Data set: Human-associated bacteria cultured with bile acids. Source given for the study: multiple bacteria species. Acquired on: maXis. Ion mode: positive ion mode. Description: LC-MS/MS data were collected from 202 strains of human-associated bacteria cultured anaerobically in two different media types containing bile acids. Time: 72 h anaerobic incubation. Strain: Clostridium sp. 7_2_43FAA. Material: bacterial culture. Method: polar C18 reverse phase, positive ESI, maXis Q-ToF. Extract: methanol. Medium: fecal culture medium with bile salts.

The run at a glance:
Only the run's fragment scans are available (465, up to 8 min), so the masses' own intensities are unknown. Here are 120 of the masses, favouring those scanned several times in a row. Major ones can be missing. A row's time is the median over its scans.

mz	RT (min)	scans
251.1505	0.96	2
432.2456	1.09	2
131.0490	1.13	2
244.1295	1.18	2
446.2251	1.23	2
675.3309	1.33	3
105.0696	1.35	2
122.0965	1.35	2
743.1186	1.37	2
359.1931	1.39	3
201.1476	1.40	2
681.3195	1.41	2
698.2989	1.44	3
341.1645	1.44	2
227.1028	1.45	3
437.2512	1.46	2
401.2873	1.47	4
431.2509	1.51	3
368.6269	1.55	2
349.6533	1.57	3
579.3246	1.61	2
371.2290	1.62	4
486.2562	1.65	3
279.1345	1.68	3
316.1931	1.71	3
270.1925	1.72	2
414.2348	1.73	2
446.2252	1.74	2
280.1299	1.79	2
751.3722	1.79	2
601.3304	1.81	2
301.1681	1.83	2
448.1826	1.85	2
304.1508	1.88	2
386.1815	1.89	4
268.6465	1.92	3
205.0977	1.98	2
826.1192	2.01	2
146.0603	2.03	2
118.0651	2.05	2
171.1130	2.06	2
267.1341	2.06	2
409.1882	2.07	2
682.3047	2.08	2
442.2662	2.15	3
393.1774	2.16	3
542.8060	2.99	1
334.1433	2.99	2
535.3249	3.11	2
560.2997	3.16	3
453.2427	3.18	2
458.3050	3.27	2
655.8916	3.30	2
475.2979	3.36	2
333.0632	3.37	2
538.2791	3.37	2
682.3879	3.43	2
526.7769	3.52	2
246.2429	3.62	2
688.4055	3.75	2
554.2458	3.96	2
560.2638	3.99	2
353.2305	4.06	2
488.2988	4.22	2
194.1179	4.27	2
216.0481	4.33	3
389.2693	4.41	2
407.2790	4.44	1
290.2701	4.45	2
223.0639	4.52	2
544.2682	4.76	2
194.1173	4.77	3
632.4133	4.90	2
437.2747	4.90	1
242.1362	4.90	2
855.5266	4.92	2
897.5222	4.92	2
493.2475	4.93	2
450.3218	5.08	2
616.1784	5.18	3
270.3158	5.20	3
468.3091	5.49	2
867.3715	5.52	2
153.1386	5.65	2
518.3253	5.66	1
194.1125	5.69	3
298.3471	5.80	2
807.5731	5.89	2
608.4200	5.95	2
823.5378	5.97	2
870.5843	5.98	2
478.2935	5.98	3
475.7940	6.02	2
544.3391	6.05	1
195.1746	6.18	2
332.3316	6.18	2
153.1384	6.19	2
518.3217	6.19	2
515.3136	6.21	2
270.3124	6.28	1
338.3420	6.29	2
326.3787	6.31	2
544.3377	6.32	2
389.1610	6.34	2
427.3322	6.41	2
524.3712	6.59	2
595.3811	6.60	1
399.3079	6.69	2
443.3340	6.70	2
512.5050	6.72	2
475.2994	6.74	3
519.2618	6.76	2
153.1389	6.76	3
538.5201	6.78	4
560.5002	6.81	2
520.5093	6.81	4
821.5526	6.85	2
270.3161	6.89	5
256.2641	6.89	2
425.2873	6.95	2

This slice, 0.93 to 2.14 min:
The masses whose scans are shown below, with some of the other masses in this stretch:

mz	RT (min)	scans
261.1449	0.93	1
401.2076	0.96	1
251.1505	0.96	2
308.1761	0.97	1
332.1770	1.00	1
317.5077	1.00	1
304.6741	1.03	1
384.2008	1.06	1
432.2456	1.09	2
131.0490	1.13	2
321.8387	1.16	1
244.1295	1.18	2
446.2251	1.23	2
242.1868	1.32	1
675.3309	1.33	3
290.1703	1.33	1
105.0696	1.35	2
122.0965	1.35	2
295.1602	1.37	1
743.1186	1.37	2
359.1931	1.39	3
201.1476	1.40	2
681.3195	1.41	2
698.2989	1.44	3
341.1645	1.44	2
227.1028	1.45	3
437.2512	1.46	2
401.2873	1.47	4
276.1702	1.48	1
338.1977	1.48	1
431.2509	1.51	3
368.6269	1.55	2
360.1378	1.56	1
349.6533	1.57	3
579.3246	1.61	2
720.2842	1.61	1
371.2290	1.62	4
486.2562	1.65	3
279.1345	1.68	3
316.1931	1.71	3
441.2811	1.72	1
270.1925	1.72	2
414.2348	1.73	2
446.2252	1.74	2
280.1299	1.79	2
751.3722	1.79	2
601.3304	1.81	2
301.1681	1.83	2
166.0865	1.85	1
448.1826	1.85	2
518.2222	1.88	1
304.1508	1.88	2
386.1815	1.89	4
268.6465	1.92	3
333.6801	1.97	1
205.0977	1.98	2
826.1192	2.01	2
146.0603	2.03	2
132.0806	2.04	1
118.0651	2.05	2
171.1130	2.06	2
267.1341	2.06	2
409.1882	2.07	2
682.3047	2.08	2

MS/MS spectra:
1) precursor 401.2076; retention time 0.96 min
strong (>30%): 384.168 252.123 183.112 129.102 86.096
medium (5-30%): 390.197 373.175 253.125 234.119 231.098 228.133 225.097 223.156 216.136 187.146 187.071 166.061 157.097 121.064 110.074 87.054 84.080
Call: Neutral losses: C2H4 to 373.175. Small ions: 129.102 C6H13N2O+, 86.096 C5H12N+, 84.080 C5H10N+. No formula scored well. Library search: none.

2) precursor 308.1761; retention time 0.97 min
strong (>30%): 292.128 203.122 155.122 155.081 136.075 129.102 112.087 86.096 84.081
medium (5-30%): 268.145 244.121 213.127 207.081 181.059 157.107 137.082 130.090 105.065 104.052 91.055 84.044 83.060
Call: Ion formula probably C19H22N3O+.
Assigned peaks: 83.060 C4H7N2+ | 84.044 C4H6NO+ | 84.081 C5H10N+ | 86.096 C5H12N+ | 112.087 C5H10N3+ loss of C14H12O | 129.102 C6H13N2O+ loss of C13H9N | 136.075 C8H10NO+ loss of C11H12N2 | 207.081 C15H11O+ loss of C4H11N3 | 213.127 C15H17O+ loss of C4H5N3 | 268.145 C16H18N3O+ loss of C3H4

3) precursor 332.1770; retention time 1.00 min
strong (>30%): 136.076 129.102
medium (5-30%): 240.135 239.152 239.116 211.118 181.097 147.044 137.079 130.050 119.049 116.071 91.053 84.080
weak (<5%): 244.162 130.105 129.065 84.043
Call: Small ions: 136.076 C8H10NO+, 130.050 C5H8NO3+, 129.102 C6H13N2O+, 116.071 C5H10NO2+, 91.053 C7H7+, 84.080 C5H10N+. No formula scored well. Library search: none.

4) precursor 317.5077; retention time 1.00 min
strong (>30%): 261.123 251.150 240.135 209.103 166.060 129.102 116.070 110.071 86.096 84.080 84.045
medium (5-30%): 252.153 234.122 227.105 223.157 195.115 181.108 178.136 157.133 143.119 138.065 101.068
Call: Small ions: 116.070 C5H10NO2+, 110.071 C5H8N3+, 86.096 C5H12N+, 84.080 C5H10N+, 84.045 C4H6NO+. No formula scored well. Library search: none.

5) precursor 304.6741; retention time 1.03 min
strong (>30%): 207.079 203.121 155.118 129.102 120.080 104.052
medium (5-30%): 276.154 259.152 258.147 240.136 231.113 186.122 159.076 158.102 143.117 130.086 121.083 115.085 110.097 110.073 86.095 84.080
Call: Small ions: 84.080 C5H10N+. No formula scored well. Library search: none.

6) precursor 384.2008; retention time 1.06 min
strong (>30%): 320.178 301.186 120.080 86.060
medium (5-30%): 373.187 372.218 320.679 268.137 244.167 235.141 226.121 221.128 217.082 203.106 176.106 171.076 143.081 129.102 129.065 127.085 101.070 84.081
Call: Small ions: 143.081 C6H11N2O2+, 129.065 C5H9N2O2+, 120.080 C8H10N+, 101.070 C4H9N2O+, 86.060 C4H8NO+, 84.081 C5H10N+. No formula scored well. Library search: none.

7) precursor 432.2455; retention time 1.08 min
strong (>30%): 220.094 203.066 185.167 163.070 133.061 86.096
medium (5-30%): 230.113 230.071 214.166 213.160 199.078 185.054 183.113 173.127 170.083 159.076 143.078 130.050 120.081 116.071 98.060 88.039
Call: Ion formula probably C18H34N5O7+.
Assigned peaks: 86.096 C5H12N+ | 88.039 C3H6NO2+ | 98.060 C5H8NO+ | 116.071 C5H10NO2+ | 120.081 C8H10N+ | 130.050 C5H8NO3+ | 133.061 C4H9N2O3+ | 159.076 C6H11N2O3+ | 163.070 C5H11N2O4+ | 170.083 C11H10N2+• | 173.127 C8H17N2O2+ | 183.113 C9H15N2O2+ | 185.054 C7H9N2O4+ | 203.066 C7H11N2O5+ | 213.160 C11H21N2O2+ | 230.071 C15H8N3+ | 230.113 C9H16N3O4+

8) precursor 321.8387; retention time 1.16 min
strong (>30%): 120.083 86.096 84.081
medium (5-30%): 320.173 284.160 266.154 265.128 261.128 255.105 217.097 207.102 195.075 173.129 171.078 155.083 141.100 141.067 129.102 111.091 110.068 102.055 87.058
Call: Small ions: 111.091 C6H11N2+, 102.055 C4H8NO2+, 86.096 C5H12N+, 84.081 C5H10N+. No formula scored well. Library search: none.

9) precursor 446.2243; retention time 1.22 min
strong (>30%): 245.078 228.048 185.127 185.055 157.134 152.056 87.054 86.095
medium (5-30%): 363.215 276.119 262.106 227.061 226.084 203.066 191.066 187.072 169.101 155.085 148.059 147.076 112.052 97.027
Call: C18H32N5O8+; most likely C18H31N5O8 as [M+H]+. No structure assigned. A better scan would help confirm this.
Assigned peaks: 86.095 C5H12N+ | 97.027 C3H3N3O+• | 147.076 C5H11N2O3+ | 155.085 C12H11+ | 157.134 C8H17N2O+ | 169.101 C13H13+ | 185.055 C7H9N2O4+ | 185.127 C9H17N2O2+ | 187.072 C7H11N2O4+ | 191.066 C6H11N2O5+ | 203.066 C7H11N2O5+ | 228.048 C7H8N4O5+• | 245.078 C9H13N2O6+ | 276.119 C10H18N3O6+ loss of C8H14N2O2

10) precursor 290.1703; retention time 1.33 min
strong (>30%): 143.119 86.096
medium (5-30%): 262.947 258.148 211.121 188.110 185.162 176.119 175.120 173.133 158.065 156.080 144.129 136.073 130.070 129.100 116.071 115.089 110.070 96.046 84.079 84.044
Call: Ion formula probably C12H24N3O5+. This ion alone may not settle the call.
Assigned peaks: 84.044 C4H6NO+ | 86.096 C5H12N+ | 116.071 C5H10NO2+ loss of C7H14N2O3 | 156.080 C11H10N+ | 211.121 C11H17NO3+•

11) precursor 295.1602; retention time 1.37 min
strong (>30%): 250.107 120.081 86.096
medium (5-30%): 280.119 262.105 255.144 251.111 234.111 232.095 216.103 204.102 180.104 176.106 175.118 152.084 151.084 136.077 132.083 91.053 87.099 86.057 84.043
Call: Small ions: 120.081 C8H10N+, 91.053 C7H7+, 86.096 C5H12N+. No formula scored well. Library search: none.

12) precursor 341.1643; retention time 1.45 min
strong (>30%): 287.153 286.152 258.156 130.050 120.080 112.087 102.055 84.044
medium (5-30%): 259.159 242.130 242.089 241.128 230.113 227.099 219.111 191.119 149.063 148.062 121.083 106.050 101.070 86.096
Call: Small ions: 130.050 C5H8NO3+, 120.080 C8H10N+, 106.050 C3H8NO3+, 102.055 C4H8NO2+, 101.070 C4H9N2O+, 86.096 C5H12N+, 84.044 C4H6NO+. No formula scored well. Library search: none.

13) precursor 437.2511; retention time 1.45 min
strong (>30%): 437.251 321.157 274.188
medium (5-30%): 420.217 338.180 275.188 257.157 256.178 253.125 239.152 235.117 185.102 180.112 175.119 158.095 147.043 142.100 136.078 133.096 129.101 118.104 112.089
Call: Small ions: 133.096 C5H13N2O2+. No formula scored well. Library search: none.

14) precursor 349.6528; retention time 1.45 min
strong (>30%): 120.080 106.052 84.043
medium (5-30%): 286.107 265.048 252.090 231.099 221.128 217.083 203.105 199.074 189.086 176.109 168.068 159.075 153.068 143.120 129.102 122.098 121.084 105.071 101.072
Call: Small ions: 129.102 C6H13N2O+, 120.080 C8H10N+, 101.072 C4H9N2O+, 84.043 C4H6NO+. No formula scored well. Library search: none.

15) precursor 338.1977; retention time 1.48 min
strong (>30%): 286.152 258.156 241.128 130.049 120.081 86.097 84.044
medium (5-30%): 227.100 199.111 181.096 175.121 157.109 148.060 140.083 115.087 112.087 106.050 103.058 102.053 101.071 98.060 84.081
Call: Small ions: 130.049 C5H8NO3+, 120.081 C8H10N+, 115.087 C5H11N2O+, 106.050 C3H8NO3+, 101.071 C4H9N2O+, 98.060 C5H8NO+, 86.097 C5H12N+, 84.081 C5H10N+, 84.044 C4H6NO+. No formula scored well. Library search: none.

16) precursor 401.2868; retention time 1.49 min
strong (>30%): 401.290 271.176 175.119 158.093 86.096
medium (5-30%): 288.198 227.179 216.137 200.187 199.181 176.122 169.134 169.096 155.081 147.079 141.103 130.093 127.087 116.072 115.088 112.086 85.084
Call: Small ions: 127.087 C6H11N2O+, 112.086 C5H10N3+, 86.096 C5H12N+. No formula scored well. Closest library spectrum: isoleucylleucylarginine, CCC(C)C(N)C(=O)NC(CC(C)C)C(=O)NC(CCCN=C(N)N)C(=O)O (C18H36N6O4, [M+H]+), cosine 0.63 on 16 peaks; too weak to name it. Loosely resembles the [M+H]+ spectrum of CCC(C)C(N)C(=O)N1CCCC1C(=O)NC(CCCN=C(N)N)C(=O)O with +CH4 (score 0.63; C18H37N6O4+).

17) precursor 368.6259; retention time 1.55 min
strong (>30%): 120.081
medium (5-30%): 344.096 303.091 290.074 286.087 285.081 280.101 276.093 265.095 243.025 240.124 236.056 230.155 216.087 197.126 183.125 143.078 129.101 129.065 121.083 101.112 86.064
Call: Small ions: 129.065 C5H9N2O2+, 120.081 C8H10N+. No formula scored well. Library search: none.

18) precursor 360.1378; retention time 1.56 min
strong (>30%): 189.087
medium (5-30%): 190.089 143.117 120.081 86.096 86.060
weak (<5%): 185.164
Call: Small ions: 120.081 C8H10N+, 86.096 C5H12N+, 86.060 C4H8NO+. No formula scored well. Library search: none.

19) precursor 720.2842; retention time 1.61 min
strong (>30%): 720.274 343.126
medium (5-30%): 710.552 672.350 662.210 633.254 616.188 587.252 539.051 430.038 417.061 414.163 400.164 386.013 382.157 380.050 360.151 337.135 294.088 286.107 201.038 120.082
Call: No formula scored well. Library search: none.

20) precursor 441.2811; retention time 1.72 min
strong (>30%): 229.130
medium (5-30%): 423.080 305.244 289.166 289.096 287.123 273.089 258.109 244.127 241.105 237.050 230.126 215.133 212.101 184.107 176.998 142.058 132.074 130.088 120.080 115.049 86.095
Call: Small ions: 120.080 C8H10N+. No formula scored well. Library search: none.

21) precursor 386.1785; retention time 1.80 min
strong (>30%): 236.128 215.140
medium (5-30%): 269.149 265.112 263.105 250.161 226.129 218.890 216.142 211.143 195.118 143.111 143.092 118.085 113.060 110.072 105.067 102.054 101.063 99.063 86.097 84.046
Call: Ion formula probably C18H28NO8+. A better scan would help confirm this.

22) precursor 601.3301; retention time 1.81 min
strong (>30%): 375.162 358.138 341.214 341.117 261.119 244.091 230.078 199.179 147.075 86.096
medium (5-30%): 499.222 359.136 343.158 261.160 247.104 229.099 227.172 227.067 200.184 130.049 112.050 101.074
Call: Ion formula probably C25H45N8O9+.
Candidates for C25H44N8O9 [M+H]+, with the chance of each: CC(C)CC(N)C(=O)NCC(=O)NCC(=O)NC(CC(C)C)C(=O)NC(CC(N)=O)C(=O)NC(CCC(N)=O)C(=O)O: 0.09 | CCC(C)C(N)C(=O)NC(C(=O)NC(CC(N)=O)C(=O)NC(CC(N)=O)C(=O)NC(CCC(N)=O)C(=O)O)C(C)CC (in silico): 0.05 | none of these: 0.86
Assigned peaks: 86.096 C5H12N+ | 112.050 C4H6N3O+ | 147.075 C5H11N2O3+ | 199.179 C11H23N2O+ | 227.172 C8H19N8+ | 230.078 C9H8N7O+ | 261.160 C15H21N2O2+ | 341.214 C11H29N6O6+ | 358.138 C15H22N2O8+• | 375.162 C13H23N6O7+ | 499.222 C19H31N8O8+ loss of C6H14O

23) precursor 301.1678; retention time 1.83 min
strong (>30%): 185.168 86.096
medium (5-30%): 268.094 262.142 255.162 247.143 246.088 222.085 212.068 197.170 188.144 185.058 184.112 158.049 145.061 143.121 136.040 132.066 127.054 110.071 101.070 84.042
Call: Neutral losses: CH2O2 to 255.162. Small ions: 127.054 C10H7+, 101.070 C4H9N2O+, 86.096 C5H12N+. No formula scored well. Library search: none.

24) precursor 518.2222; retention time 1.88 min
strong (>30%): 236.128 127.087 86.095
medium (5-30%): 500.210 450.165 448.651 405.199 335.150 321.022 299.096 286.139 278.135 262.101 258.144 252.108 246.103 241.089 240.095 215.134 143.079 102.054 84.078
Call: Neutral losses: H2O to 500.210. Small ions: 127.087 C6H11N2O+, 102.054 C4H8NO2+. No formula scored well. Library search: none.

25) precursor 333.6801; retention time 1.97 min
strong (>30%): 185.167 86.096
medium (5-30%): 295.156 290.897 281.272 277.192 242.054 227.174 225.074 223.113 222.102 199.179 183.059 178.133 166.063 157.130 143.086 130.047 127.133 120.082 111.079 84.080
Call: Small ions: 86.096 C5H12N+, 84.080 C5H10N+. No formula scored well. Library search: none.

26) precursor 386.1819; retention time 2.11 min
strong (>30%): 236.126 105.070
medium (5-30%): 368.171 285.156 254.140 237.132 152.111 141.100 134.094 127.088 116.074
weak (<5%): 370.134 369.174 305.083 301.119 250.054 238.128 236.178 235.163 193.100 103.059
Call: Ion formula probably C18H28NO8+. A better scan would help confirm this.
Assigned peaks: 105.070 C8H9+ | 193.100 C15H13+ | 236.126 C13H18NO3+ loss of C5H10O5 | 250.054 C8H12NO8+ loss of C10H16 | 368.171 C18H26NO7+ loss of H2O

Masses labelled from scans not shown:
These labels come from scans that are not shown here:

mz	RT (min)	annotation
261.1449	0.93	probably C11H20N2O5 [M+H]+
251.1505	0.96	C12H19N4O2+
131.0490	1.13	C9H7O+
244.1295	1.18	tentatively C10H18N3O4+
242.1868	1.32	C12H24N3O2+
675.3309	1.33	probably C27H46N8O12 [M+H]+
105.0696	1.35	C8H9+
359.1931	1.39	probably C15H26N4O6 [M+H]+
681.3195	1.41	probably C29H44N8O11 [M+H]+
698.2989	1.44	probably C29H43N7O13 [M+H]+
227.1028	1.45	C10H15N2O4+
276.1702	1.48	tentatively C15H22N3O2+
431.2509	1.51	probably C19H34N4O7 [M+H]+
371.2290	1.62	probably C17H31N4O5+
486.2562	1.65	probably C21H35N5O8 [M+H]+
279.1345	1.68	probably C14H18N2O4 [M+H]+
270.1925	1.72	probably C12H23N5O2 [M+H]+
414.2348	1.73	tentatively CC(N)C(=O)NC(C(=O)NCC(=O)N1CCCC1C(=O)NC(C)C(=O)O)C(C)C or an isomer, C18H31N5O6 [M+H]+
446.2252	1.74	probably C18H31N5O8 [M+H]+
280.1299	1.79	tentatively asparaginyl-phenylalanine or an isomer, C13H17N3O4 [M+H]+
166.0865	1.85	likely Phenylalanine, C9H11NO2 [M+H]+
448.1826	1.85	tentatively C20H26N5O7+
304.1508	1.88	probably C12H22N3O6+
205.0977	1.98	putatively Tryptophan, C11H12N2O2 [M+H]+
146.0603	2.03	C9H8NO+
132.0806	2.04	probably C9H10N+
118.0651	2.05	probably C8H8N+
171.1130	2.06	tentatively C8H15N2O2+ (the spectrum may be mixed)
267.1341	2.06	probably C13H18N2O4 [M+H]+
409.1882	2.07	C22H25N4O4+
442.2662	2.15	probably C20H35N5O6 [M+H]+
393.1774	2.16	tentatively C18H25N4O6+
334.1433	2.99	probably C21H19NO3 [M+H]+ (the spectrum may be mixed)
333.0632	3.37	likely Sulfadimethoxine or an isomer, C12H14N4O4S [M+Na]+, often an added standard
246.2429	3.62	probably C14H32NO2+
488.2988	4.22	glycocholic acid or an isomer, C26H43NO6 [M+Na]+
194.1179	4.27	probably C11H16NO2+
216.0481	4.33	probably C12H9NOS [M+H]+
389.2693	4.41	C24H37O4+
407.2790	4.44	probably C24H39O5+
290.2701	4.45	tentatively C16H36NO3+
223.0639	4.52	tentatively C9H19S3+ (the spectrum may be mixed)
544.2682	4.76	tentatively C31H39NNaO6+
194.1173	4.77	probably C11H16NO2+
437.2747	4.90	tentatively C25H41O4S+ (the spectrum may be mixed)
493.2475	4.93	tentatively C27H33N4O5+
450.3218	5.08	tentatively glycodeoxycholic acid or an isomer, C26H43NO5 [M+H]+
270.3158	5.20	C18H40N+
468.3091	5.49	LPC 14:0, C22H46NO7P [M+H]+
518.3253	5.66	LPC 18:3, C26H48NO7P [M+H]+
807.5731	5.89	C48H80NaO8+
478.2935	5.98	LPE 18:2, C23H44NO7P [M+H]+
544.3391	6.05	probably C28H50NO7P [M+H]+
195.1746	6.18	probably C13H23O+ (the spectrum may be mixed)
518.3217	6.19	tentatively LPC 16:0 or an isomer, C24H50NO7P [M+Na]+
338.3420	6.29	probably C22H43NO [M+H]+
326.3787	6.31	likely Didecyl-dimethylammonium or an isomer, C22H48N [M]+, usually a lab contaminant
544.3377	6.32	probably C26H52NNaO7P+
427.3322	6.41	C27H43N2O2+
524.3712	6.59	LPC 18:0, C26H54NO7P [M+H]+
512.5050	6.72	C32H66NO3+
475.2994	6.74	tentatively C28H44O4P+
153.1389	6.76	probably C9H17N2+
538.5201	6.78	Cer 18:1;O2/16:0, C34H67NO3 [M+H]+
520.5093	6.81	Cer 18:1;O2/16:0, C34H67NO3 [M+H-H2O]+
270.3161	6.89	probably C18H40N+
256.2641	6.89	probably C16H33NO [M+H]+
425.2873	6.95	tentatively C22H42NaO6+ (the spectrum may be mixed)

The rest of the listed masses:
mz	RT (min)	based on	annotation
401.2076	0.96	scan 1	unassigned
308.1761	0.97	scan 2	tentatively C19H22N3O+
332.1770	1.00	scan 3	unassigned
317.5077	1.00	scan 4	unassigned
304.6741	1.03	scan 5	unassigned
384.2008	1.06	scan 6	unassigned
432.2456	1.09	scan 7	tentatively C18H34N5O7+
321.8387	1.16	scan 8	unassigned
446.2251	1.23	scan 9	probably C18H31N5O8 [M+H]+
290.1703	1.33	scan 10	tentatively C12H24N3O5+
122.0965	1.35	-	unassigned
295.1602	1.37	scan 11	unassigned
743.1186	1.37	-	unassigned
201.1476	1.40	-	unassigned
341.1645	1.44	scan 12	unassigned
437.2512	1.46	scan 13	unassigned
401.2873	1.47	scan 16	unassigned
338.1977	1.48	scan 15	unassigned
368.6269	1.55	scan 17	unassigned
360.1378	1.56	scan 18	unassigned
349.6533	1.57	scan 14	unassigned
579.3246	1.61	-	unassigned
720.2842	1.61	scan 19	unassigned
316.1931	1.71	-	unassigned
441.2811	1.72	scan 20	unassigned
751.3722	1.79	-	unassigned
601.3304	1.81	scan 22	tentatively C25H45N8O9+
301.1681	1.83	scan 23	unassigned
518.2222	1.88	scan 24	unassigned
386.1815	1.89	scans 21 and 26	tentatively C18H28NO8+
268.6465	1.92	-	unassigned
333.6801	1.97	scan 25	unassigned
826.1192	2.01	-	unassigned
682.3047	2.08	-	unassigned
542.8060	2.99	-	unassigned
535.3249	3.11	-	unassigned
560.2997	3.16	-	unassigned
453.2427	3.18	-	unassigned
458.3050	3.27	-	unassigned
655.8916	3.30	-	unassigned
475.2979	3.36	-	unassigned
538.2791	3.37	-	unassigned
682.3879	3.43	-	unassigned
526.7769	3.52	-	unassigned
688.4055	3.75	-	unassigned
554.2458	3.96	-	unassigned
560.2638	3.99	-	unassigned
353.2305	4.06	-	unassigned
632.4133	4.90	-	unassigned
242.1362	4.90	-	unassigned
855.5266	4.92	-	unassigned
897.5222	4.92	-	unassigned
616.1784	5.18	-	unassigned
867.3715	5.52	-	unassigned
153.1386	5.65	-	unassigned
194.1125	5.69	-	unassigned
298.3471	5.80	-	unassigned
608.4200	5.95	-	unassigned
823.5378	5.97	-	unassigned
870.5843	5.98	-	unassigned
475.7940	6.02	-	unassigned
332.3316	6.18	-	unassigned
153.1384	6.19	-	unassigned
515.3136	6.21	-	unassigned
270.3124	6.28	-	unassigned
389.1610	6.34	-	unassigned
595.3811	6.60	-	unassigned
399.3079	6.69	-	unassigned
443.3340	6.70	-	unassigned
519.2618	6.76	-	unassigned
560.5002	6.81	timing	probably [M+Na]+ of the molecule that gives 538.5201 (Cer 18:1;O2/16:0)
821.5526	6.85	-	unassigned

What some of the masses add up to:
- At 6.78 min, 2 masses probably come from one molecule, Cer 18:1;O2/16:0 (C34H67NO3): 538.5201 [M+H]+ and 560.5002 [M+Na]+.